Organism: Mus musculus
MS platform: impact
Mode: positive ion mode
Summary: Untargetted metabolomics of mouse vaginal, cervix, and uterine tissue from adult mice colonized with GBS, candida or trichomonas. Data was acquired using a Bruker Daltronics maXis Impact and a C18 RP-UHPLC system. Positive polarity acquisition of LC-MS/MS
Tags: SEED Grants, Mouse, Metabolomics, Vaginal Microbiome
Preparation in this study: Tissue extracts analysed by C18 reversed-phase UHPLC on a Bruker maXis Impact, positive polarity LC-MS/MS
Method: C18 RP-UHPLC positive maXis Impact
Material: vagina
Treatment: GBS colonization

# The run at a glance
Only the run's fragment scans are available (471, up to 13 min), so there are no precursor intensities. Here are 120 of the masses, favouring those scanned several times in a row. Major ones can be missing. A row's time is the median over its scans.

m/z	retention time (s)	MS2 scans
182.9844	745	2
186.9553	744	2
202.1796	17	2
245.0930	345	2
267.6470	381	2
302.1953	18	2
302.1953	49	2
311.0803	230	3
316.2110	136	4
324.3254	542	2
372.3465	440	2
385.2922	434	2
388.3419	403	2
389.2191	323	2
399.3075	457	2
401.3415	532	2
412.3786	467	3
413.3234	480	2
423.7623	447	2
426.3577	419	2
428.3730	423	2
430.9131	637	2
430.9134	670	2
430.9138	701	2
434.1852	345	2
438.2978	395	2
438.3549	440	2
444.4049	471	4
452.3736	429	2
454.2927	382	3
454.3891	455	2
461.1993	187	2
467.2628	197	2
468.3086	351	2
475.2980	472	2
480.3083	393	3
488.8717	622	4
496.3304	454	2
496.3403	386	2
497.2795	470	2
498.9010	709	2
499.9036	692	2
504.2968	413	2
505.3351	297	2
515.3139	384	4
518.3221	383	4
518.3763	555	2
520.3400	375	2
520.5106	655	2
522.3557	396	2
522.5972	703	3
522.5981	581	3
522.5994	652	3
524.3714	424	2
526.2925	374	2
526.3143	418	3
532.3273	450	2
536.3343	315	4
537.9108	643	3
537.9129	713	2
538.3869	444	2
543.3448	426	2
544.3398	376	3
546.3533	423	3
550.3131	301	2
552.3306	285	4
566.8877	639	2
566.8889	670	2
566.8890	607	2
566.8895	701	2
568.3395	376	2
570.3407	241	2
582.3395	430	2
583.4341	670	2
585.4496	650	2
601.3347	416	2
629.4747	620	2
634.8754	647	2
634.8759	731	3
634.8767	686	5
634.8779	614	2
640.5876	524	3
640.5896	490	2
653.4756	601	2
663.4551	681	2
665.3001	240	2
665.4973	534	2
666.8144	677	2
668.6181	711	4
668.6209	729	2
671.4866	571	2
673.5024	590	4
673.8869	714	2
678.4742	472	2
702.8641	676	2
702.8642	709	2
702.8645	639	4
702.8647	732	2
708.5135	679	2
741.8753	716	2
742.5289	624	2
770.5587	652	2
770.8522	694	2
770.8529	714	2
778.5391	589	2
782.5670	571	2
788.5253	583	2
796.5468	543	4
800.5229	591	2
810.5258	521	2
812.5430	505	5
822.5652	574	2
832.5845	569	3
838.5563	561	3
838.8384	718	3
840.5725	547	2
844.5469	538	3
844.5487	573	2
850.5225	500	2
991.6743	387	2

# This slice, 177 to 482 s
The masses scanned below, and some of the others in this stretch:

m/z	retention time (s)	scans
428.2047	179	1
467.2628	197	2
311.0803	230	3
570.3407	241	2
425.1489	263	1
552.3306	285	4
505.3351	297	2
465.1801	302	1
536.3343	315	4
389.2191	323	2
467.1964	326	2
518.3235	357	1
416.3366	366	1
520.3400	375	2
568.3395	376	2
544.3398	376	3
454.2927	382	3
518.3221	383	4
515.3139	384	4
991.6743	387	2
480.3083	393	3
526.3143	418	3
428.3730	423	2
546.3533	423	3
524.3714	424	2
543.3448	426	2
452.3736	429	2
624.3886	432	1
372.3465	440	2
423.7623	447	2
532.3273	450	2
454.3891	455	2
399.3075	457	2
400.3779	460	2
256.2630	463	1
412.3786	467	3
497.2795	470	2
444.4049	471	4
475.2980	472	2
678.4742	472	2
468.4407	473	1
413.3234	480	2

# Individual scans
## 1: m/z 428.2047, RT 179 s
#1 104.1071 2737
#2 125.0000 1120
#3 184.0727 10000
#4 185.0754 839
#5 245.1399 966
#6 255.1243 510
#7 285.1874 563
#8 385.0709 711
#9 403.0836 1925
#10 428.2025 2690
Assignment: Fragments: 125.0000 C2H6O4P+, 104.1071 C5H14NO+. Probably LPC 9:1;O2, C17H34NO9P, as [M+H]+.

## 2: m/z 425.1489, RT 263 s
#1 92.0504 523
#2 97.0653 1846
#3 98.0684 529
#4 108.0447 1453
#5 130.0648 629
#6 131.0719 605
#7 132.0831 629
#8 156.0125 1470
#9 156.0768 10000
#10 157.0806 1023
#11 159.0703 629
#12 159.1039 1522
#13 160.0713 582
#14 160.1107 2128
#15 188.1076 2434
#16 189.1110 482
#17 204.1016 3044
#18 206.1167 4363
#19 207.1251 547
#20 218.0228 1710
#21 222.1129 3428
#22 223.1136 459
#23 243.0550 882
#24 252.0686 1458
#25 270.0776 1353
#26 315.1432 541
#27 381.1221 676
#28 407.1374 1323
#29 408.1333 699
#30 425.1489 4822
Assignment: Mass differences fit H2O to 407.1374. By mass alone: 156.0768 C6H10N3O2+, 130.0648 C9H8N+, 108.0447 C6H6NO+, 97.0653 C6H9O+. Tentative formulas, best first: C18H25N4O6S+, score 0.41. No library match.

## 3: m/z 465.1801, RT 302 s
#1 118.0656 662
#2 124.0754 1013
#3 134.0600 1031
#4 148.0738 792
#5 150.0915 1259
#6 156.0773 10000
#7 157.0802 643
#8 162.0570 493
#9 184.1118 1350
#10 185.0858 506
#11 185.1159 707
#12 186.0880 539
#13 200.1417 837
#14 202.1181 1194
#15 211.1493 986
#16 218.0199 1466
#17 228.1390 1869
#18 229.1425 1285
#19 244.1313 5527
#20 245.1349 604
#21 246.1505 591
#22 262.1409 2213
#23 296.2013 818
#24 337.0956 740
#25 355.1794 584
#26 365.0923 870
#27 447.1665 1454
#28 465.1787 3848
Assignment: By mass alone: 150.0915 C9H12NO+, 118.0656 C8H8N+. Tentative formulas, best first: C21H29N4O6S+, score 0.32. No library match.

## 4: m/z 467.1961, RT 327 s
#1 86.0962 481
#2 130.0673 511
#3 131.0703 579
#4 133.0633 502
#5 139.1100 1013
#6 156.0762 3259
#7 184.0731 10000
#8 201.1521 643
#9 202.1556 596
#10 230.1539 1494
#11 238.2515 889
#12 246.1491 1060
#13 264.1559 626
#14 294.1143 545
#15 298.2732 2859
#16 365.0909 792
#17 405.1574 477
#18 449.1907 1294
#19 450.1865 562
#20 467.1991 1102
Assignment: By mass alone: 156.0762 C6H10N3O2+, 131.0703 C6H11O3+. No confident formula. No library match.

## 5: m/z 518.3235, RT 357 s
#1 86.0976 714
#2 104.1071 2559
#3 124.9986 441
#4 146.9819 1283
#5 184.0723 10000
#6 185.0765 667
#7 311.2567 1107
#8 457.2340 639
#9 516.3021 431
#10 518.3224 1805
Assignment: Probably LPC 18:3, C26H48NO7P, as [M+H]+.

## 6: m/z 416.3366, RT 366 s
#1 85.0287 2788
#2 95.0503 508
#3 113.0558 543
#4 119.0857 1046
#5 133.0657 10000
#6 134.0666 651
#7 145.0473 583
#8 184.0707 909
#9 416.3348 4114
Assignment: Composition C23H46NO5+; not identified further. A better scan would help confirm this.

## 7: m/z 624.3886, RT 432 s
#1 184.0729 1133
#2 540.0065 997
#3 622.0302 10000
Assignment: Ion formula probably C30H59NO10P+. A better scan would help confirm this. Much of the strong signal is not assigned to this ion.

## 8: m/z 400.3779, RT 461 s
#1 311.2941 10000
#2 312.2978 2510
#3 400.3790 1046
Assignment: Ion formula probably C24H50NO3+.
Possible structures for C24H50NO3 [M]+ (probability):
2-hydroxyethyl-dimethyl-(2-octadecanoyloxyethyl)azanium, CCCCCCCCCCCCCCCCCC(=O)OCC[N+](C)(C)CCO: 0.45
other: 0.55

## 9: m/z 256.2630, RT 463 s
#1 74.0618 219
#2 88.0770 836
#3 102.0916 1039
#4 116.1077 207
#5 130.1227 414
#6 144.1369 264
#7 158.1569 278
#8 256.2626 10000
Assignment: C16H34NO+; most likely C16H33NO as [M+H]+. No structure assigned. A better scan would help confirm this.
Possible structures for C16H33NO [M+H]+ (probability):
Palmitamide, CCCCCCCCCCCCCCCC(N)=O: 0.25
other: 0.75

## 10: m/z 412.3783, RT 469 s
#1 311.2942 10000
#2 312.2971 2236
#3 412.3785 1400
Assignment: Ion formula probably C25H50NO3+.
Possible structures for C25H50NO3 [M]+ (probability):
2-(4-methylmorpholin-4-ium-4-yl)ethyl octadecanoate, CCCCCCCCCCCCCCCCCC(=O)OCC[N+]1(C)CCOCC1: 0.24
other: 0.76

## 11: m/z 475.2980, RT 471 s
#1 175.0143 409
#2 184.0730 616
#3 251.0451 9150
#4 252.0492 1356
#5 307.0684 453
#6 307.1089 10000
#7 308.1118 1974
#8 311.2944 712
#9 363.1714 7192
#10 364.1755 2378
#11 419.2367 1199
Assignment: Mass differences fit C4H8 to 419.2367. Fragment formulas: 363.1714 C20H28O4P+, 307.1089 C16H20O4P+. C28H44O4P+; most likely C28H43O4P as [M+H]+. No structure assigned.

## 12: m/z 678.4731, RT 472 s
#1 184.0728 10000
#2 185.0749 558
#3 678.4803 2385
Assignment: C35H69NO9P+; most likely C35H68NO9P as [M+H]+. No structure assigned. Class: Glycerophospholipids.

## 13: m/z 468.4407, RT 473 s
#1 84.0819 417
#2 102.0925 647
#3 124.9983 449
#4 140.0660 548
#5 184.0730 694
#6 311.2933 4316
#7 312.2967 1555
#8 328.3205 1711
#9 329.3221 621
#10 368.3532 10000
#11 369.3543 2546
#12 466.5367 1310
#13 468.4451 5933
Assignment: Tentative formulas, best first: C29H58NO3+, score 0.76. The first would be C29H57NO3 as [M+H]+. Assuming C29H58NO3+: peaks explained: 368.3532 C23H46NO2+, 328.3205 C20H42NO2+, 311.2933 C20H39O2+. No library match.

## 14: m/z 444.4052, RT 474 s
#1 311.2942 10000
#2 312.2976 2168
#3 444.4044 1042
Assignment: Ion formula probably C26H54NO4+.
Possible structures for C26H54NO4 [M]+ (probability):
CCCCCCCCCCCCCCCCCC(=O)OCC[N+](C)(C)CCOCCO (in silico): 0.11
other: 0.89

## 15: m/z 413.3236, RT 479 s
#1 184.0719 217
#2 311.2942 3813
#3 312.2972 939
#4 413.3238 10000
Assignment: No confident formula. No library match.

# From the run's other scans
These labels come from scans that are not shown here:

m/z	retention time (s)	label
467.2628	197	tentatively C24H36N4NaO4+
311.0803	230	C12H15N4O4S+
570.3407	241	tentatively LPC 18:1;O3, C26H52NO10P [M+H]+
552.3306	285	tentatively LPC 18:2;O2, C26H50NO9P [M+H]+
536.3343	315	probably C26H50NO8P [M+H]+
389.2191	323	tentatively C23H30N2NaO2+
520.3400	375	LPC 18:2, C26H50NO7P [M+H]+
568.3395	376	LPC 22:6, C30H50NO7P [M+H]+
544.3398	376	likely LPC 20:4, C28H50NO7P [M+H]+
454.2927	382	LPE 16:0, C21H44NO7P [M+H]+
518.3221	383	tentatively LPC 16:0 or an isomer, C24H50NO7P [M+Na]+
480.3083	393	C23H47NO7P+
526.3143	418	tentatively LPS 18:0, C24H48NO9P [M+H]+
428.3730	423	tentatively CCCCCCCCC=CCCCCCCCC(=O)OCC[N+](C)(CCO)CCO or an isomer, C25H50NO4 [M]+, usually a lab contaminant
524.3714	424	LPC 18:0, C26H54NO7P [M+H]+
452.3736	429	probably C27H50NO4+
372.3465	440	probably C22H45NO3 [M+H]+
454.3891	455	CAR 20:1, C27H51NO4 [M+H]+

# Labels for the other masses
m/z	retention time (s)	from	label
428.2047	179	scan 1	likely LPC 9:1;O2, C17H34NO9P [M+H]+
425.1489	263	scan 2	no label
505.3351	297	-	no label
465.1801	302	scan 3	no label
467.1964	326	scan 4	no label
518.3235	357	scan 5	likely LPC 18:3, C26H48NO7P [M+H]+
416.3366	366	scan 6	probably C23H46NO5+
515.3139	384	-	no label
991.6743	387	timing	probably [2M+H]+ of the molecule that gives 518.3221 (tentatively LPC 16:0 or an isomer)
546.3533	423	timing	probably [M+Na]+ of the molecule that gives 524.3714 (LPC 18:0)
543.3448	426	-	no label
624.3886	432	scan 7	tentatively C30H59NO10P+ (the spectrum may be mixed)
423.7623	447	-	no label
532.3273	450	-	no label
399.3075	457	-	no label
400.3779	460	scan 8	tentatively C24H50NO3+
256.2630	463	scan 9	probably C16H33NO [M+H]+
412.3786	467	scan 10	tentatively C25H50NO3+
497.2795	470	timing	probably [M+Na]+ of the molecule that gives 475.2980 (C28H43O4P)
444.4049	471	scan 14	tentatively C26H54NO4+
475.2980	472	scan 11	probably C28H43O4P [M+H]+
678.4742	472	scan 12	probably C35H68NO9P [M+H]+
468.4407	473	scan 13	no label
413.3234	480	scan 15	no label

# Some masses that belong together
- At 383 s, 2 masses probably come from one molecule, tentatively LPC 16:0 or an isomer (C24H50NO7P): 518.3221 [M+Na]+ and 991.6743 [2M+H]+.
- At 424 s, 2 masses probably come from one molecule, LPC 18:0 (C26H54NO7P): 524.3714 [M+H]+ and 546.3533 [M+Na]+.
- At 472 s, 2 masses probably come from one molecule, C28H43O4P: 475.2980 [M+H]+ and 497.2795 [M+Na]+.